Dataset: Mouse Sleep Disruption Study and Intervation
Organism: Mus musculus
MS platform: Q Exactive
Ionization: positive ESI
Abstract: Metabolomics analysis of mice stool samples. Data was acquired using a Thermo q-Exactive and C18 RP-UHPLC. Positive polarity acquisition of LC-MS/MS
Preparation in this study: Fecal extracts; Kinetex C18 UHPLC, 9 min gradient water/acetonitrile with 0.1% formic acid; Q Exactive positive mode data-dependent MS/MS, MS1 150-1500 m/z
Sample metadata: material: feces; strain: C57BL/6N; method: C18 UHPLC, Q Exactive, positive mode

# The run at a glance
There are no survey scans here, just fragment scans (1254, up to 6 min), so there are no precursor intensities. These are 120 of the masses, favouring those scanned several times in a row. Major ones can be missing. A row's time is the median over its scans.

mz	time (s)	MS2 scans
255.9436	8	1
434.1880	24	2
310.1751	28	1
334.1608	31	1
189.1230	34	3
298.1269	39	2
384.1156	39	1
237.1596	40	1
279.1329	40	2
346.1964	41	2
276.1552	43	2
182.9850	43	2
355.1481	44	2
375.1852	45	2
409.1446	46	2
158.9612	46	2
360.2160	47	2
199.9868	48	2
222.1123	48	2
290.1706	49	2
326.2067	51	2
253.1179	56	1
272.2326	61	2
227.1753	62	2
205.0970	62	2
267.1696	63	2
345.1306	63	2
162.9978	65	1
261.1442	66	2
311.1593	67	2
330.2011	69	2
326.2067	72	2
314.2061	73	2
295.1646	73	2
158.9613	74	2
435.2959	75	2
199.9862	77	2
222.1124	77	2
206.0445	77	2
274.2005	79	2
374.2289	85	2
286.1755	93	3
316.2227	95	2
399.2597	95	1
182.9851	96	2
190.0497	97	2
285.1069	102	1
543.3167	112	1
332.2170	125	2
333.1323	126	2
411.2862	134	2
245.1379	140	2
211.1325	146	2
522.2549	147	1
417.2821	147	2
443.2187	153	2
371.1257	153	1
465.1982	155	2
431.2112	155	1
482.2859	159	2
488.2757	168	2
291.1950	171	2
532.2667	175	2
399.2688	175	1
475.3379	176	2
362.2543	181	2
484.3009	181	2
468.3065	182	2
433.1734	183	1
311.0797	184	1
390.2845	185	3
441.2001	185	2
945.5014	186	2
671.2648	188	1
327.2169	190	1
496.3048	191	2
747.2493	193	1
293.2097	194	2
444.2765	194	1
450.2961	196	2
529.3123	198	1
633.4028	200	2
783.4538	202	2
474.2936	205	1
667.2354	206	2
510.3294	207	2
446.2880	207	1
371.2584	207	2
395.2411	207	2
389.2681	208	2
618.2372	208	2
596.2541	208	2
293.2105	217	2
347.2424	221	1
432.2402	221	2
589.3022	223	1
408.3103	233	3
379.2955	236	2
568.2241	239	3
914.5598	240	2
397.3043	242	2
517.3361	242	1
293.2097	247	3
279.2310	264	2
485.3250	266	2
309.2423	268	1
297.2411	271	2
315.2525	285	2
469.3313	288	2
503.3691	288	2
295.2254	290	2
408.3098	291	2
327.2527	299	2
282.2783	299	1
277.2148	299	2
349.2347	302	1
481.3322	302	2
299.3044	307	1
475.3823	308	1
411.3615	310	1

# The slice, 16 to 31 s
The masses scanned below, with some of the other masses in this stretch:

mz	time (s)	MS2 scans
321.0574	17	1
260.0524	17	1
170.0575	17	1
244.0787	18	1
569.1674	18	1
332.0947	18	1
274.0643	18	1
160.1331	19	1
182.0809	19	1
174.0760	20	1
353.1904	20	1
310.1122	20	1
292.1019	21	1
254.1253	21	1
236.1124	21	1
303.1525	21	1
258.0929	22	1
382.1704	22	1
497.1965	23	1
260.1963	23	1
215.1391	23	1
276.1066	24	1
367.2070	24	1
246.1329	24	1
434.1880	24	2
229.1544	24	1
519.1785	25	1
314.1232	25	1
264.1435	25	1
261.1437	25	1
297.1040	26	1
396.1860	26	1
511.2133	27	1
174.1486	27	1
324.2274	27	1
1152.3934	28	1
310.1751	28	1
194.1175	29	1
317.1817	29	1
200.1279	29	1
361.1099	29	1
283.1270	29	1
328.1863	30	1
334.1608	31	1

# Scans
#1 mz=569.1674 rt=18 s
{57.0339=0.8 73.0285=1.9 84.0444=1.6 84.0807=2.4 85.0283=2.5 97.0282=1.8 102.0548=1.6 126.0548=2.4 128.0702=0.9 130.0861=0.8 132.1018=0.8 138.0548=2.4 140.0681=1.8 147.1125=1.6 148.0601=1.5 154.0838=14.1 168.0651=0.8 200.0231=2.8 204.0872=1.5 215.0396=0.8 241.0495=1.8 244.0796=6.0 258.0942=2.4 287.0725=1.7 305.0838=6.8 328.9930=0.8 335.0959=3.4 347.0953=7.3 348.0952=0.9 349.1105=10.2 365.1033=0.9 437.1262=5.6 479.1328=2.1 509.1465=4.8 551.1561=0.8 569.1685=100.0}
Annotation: Mass differences fit C2H4O2 to 509.1465, C5H8O4 to 437.1262. Low-mass fragments fit 147.1125 C6H15N2O2+, 85.0283 C4H5O2+, 84.0807 C5H10N+, 84.0444 C4H6NO+, 73.0285 C3H5O2+. Commonly read as 84.0807 (lysine or pipecolate immonium), though other structures fit.

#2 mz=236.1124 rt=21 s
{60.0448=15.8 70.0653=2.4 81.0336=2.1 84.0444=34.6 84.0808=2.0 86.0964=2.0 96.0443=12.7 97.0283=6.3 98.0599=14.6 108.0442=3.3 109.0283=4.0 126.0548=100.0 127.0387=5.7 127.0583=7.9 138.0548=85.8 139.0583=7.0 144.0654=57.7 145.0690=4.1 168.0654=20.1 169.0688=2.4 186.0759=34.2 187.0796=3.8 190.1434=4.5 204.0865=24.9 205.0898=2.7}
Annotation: Likely Methyl 2-acetamido-2-deoxy-glucopyranoside, COC1OC(CO)C(O)C(O)C1NC(C)=O or a close isomer (C9H17NO6, [M+H]+). Estimated probability 0.84.
Possible structures for C9H17NO6 [M+H]+ (probability): Methyl 2-acetamido-2-deoxy-glucopyranoside, COC1OC(CO)C(O)C(O)C1NC(C)=O 30%; COC1OC(CO)C(O)C(NC(C)=O)C1O 4%; COC1OC(C(O)CO)C(O)C1NC(C)=O 3%; none of these 63%

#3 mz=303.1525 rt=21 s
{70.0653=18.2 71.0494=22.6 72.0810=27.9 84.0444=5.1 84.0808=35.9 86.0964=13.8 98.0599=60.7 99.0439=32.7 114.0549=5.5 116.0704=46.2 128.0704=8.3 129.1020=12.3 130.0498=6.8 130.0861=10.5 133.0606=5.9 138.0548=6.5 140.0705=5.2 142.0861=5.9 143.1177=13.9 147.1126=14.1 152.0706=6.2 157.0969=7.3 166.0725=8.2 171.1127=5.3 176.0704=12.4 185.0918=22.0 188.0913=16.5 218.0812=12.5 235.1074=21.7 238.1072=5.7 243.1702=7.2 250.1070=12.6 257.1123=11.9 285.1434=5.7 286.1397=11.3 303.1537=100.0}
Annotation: Tentative formulas, best first: C13H23N2O6+ 0.34. Mass differences fit C2H6O to 257.1123. Low-mass fragments fit 116.0704 C5H10NO2+, 86.0964 C5H12N+, 84.0808 C5H10N+, 72.0810 C4H10N+, 70.0653 C4H8N+. Commonly read as 86.0964 (leucine or isoleucine immonium), 84.0808 (lysine or pipecolate immonium), 70.0653 (proline immonium), though other structures fit.

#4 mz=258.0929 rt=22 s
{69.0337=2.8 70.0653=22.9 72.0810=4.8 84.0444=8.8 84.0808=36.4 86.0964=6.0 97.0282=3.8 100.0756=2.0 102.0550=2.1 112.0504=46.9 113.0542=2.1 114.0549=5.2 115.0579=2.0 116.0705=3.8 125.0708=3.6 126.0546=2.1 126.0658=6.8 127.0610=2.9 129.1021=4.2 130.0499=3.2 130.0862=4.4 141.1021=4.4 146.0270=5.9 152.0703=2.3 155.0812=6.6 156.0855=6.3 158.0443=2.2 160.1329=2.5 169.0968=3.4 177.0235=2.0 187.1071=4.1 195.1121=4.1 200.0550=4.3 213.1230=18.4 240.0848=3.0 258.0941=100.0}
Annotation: Comes out with scan 2, and the two masses fit one molecule, C9H17NO6, as [M+H]+ there and [M+Na]+ here. [M+Na]+ of C9H17NO6; a weak lead is Methyl 2-acetamido-2-deoxy-glucopyranoside, COC1OC(CO)C(O)C(O)C1NC(C)=O or something close to it. This ion alone may not settle the call. Estimated probability 0.53.

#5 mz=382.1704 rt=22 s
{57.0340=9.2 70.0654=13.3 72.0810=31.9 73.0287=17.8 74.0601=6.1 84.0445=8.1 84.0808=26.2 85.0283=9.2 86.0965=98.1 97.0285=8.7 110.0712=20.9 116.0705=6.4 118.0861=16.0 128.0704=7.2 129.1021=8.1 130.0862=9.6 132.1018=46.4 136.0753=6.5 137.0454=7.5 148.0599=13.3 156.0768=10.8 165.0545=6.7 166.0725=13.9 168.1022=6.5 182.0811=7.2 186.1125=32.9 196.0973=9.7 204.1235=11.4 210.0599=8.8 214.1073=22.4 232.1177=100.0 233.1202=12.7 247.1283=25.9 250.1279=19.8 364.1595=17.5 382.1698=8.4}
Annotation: Assigned ions: 232.1177 C10H18NO5+, 186.1125 C9H16NO3+, 132.1018 C6H14NO2+, 86.0965 C5H12N+. C15H28NO10+; most likely C15H27NO10 as [M+H]+. No structure assigned. Estimated probability 0.86.

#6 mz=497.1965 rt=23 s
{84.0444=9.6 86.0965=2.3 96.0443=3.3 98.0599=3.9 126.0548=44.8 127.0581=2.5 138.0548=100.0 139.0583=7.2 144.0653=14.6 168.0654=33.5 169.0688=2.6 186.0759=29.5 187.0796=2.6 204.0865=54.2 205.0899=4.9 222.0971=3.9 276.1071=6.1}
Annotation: C19H32N2O13, seen as [M+H]+. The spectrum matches (NAG)(NAM)-None, CC(=O)NC1C(OC2C(CO)OC(O)C(NC(C)=O)C2OC(C)C(=O)O)OC(CO)C(O)C1O (MSI level 2).

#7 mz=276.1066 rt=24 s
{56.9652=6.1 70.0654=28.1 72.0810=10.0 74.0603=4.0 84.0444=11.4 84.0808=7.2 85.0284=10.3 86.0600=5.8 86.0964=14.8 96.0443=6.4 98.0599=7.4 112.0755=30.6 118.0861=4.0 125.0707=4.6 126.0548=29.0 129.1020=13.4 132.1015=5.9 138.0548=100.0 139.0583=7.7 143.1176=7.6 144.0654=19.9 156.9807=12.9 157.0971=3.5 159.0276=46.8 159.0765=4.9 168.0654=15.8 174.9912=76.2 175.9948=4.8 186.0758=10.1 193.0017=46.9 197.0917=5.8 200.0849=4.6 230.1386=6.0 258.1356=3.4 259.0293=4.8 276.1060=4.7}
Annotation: Tentatively N-Acetylmuramic Acid, CC(=O)NC1C(O)OC(CO)C(O)C1OC(C)C(=O)O (C11H19NO8, [M+H-H2O]+). A better scan would help confirm this. Estimated probability 0.61.
Possible structures (probability): N-Acetylmuramic Acid, CC(=O)NC1C(O)OC(CO)C(O)C1OC(C)C(=O)O as [M+H-H2O]+ 61%; CC(O)=NC1C2OCC(O2)C(O)C1OC(C)C(=O)O as [M+H]+ 14%; none of these 25%

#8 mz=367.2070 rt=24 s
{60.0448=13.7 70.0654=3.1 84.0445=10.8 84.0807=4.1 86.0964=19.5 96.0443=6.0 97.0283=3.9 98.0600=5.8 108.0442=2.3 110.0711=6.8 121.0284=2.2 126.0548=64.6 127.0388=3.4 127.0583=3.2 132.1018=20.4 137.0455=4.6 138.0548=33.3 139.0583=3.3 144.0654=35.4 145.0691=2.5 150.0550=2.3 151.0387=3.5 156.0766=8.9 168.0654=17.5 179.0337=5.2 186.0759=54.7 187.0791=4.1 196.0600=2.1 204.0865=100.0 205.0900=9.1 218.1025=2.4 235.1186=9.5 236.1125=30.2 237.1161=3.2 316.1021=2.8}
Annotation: Tentative formulas, best first: C15H31N2O8+ 0.20. Low-mass fragments fit 144.0654 C6H10NO3+, 86.0964 C5H12N+, 84.0445 C4H6NO+, 60.0448 C2H6NO+. Commonly read as 86.0964 (leucine or isoleucine immonium), though other structures fit.

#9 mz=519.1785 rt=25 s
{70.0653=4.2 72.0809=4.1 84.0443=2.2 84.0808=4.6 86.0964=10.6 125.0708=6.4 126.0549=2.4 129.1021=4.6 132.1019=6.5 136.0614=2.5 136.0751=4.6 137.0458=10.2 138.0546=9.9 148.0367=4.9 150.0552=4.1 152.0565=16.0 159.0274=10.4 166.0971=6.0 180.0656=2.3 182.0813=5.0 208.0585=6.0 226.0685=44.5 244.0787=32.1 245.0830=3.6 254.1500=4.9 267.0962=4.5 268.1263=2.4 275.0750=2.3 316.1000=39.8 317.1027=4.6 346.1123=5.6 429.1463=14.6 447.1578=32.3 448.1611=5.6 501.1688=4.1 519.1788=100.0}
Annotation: Comes out with scan 6, and the two masses fit one molecule, C19H32N2O13, as [M+H]+ there and [M+Na]+ here. Tentatively (NAG)(NAM)-None, CC(=O)NC1C(OC2C(CO)OC(O)C(NC(C)=O)C2OC(C)C(=O)O)OC(CO)C(O)C1O (C19H32N2O13, [M+Na]+). Estimated probability 0.69.
Possible structures for C19H32N2O13 [M+Na]+ (probability): (NAG)(NAM)-None, CC(=O)NC1C(OC2C(CO)OC(O)C(NC(C)=O)C2OC(C)C(=O)O)OC(CO)C(O)C1O 69%; CC(=O)NC(C=O)C(OC(C)C(=O)O)C(OC1OC(CO)C(O)C(O)C1NC(C)=O)C(O)CO 10%; beta-MurNAc-(1->4)-GlcpNAc, CC(=O)NC1C(O)OC(CO)C(OC2OC(CO)C(O)C(OC(C)C(=O)O)C2NC(C)=O)C1O 3%; none of these 18%

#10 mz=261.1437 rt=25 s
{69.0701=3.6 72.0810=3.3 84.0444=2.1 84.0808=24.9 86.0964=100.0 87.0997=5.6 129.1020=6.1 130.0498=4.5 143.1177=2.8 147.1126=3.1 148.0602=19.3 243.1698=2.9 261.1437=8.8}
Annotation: [M+H]+, C11H20N2O5, CC(C)CC(N)C(=O)NC(CCC(=O)O)C(=O)O, Leu-Glu [level 2] Regioisomers cannot be ruled out by MS2.

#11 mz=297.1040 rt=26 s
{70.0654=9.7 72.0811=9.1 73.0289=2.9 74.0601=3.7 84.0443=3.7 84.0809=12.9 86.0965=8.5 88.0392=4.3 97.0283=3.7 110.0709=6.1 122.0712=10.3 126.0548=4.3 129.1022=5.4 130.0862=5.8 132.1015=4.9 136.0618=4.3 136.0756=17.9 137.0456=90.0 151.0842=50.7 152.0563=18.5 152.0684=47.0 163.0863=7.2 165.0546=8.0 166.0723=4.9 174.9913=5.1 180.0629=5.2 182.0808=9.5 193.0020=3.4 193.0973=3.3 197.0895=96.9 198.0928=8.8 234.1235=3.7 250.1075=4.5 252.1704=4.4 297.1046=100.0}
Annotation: Best ion formula, uncertain: C11H18N2NaO6+. Estimated probability 0.70.

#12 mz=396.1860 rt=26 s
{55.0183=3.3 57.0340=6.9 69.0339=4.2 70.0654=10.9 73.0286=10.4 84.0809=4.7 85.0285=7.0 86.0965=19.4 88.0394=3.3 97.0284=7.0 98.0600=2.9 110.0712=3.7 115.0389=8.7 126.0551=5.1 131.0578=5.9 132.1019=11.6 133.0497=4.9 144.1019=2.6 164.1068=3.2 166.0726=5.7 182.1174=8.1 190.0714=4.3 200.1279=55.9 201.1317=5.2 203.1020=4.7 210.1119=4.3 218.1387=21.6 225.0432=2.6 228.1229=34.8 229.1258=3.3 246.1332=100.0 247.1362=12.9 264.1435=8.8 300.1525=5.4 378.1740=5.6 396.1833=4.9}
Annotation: C16H30NO10+; most likely C16H29NO10 as [M+H]+. No structure assigned. Estimated probability 0.78.

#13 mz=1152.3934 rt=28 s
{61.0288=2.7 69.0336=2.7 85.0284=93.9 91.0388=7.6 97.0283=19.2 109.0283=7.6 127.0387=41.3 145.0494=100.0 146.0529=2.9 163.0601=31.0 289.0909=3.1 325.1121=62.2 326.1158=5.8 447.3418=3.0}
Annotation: Low-mass fragments fit 91.0388 C3H7O3+, 85.0284 C4H5O2+.

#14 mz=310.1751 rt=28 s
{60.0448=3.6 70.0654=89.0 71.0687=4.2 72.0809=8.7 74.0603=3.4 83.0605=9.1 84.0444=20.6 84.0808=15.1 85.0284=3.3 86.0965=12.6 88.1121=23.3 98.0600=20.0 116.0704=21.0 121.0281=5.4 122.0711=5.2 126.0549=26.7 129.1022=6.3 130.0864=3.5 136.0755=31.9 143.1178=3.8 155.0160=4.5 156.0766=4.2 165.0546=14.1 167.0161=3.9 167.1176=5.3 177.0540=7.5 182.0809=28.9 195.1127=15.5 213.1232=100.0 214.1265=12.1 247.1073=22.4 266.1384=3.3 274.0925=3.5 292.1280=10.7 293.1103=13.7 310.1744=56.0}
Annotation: Assigned ions: 213.1232 C10H17N2O3+, 182.0809 C9H12NO3+, 136.0755 C8H10NO+, 126.0549 C6H8NO2+, 88.1121 C5H14N+, 70.0654 C4H8N+. [M+H]+ of C15H23N3O4; a weak lead is Pro-Pro-Pro, O=C(O)C1CCCN1C(=O)C1CCCN1C(=O)C1CCCN1 or something close to it. Estimated probability 0.70. Class: Polypeptides.

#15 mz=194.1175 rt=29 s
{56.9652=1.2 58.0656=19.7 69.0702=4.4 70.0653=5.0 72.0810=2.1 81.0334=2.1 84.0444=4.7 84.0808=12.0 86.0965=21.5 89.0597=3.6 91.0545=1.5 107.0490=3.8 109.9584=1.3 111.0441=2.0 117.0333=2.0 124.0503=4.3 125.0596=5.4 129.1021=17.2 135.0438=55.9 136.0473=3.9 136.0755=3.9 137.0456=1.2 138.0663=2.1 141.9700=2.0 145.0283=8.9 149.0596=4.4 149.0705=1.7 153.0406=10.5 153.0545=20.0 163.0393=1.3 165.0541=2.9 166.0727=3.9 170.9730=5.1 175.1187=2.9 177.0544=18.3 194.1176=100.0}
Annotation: C11H16NO2+; most likely C11H15NO2 as [M+H]+. No structure assigned. Estimated probability 0.82.

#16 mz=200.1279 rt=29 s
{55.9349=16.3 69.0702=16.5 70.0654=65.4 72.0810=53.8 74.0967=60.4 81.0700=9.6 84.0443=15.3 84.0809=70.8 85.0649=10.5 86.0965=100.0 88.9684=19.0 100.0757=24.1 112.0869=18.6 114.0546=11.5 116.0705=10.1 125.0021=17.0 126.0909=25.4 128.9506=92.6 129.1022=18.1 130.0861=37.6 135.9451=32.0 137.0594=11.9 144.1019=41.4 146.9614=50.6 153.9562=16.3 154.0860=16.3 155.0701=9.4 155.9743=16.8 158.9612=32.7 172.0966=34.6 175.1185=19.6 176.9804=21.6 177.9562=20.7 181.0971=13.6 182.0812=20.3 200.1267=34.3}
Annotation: C10H18NO3+; most likely C10H17NO3 as [M+H]+. No structure assigned. Estimated probability 0.78.
Possible structures for C10H17NO3 [M+H]+ (probability): 3-butanoyl-4-propan-2-yl-1,3-oxazolidin-2-one, CCCC(=O)N1C(=O)OCC1C(C)C 6%; CCC(=O)OC(C)C(=O)N1CCCC1 (in silico) 4%; none of these 90%

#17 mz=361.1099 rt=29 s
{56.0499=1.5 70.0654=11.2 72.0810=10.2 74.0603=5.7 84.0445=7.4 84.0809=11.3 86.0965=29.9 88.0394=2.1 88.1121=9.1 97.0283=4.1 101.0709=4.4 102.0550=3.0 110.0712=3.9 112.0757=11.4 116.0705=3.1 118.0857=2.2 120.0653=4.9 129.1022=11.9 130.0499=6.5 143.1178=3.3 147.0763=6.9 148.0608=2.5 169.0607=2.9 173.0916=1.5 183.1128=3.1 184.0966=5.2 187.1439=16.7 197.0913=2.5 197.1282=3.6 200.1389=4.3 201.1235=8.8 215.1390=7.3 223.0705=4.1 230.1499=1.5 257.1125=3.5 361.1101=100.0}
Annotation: Tentative formulas, best first: C11H17N6O8+ 0.09. Low-mass fragments fit 88.1121 C5H14N+, 86.0965 C5H12N+, 84.0809 C5H10N+, 72.0810 C4H10N+, 70.0654 C4H8N+. Commonly read as 86.0965 (leucine or isoleucine immonium), 84.0809 (lysine or pipecolate immonium), 70.0654 (proline immonium), though other structures fit.

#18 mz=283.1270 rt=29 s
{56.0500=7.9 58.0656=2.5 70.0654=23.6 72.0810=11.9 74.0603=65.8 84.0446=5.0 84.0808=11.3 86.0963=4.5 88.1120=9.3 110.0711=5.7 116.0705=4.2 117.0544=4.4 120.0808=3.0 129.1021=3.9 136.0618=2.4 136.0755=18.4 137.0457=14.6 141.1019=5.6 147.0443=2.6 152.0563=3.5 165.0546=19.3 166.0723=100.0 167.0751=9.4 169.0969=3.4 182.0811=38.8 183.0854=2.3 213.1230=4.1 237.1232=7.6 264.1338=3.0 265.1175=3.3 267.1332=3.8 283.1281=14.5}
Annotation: Elutes with scan 10, and the two masses fit one molecule, C11H20N2O5, as [M+H]+ there and [M+Na]+ here. From this scan alone: Ion formula C13H19N2O5+; adduct and structure open. Estimated probability 1.00.

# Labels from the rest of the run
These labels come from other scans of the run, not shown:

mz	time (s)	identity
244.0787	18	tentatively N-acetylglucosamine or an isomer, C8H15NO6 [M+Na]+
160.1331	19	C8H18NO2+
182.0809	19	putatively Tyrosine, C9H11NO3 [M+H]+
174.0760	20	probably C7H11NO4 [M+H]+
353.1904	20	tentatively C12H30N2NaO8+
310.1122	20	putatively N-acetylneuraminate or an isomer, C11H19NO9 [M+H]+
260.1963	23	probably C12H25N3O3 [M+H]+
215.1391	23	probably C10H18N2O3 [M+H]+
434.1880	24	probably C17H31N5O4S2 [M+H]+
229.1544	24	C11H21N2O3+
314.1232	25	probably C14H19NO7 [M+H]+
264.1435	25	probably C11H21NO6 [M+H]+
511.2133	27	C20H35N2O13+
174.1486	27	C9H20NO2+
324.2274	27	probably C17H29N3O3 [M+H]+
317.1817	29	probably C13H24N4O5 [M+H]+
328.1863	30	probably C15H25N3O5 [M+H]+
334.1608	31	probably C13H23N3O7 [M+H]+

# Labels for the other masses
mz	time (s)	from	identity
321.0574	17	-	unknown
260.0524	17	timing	probably [M+K]+ of the molecule that gives 244.0787 (tentatively N-acetylglucosamine or an isomer)
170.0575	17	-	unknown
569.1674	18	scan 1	unknown
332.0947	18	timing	probably [M+Na]+ of the molecule that gives 310.1122 (putatively N-acetylneuraminate or an isomer)
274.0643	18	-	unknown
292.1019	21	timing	probably [M+H-H2O]+ of the molecule that gives 310.1122 (putatively N-acetylneuraminate or an isomer)
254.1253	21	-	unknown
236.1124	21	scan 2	likely Methyl 2-acetamido-2-deoxy-glucopyranoside or an isomer, C9H17NO6 [M+H]+
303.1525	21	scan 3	unknown
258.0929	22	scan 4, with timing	probably [M+Na]+ of the molecule that gives 236.1124 (likely Methyl 2-acetamido-2-deoxy-glucopyranoside or an isomer)
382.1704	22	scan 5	probably C15H27NO10 [M+H]+
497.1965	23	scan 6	putatively (NAG)(NAM)-None, C19H32N2O13 [M+H]+
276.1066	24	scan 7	tentatively N-Acetylmuramic Acid, C11H19NO8 [M+H-H2O]+
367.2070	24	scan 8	unknown
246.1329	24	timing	probably [M+H-H2O]+ of the molecule that gives 264.1435 (C11H21NO6)
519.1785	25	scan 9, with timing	probably [M+Na]+ of the molecule that gives 497.1965 (putatively (NAG)(NAM)-None)
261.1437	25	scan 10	putatively Leu-Glu or an isomer, C11H20N2O5 [M+H]+
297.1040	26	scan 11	tentatively C11H18N2NaO6+
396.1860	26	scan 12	probably C16H29NO10 [M+H]+
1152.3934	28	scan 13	unknown
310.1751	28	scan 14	tentatively Pro-Pro-Pro or an isomer, C15H23N3O4 [M+H]+
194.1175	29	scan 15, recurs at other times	probably C11H15NO2 [M+H]+ (perhaps background, or a peak's tail)
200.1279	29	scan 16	probably C10H17NO3 [M+H]+
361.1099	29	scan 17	unknown
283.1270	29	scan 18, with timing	C13H19N2O5+, though it may just be [M+Na]+ of the molecule that gives 261.1437 (putatively Leu-Glu or an isomer)

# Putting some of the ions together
- At 18 s, 2 masses probably come from one molecule, tentatively N-acetylglucosamine or an isomer (C8H15NO6): 244.0787 [M+Na]+ and 260.0524 [M+K]+.
- At 20 s, 3 masses probably come from one molecule, putatively N-acetylneuraminate or an isomer (C11H19NO9): 310.1122 [M+H]+, 332.0947 [M+Na]+ and 292.1019 [M+H-H2O]+.
- At 21 s, 2 masses probably come from one molecule, likely Methyl 2-acetamido-2-deoxy-glucopyranoside or an isomer (C9H17NO6): 236.1124 [M+H]+ and 258.0929 [M+Na]+.
- At 23 s, 2 masses probably come from one molecule, putatively (NAG)(NAM)-None (C19H32N2O13): 497.1965 [M+H]+ and 519.1785 [M+Na]+.
- At 25 s, 2 masses probably come from one molecule, C11H21NO6: 264.1435 [M+H]+ and 246.1329 [M+H-H2O]+.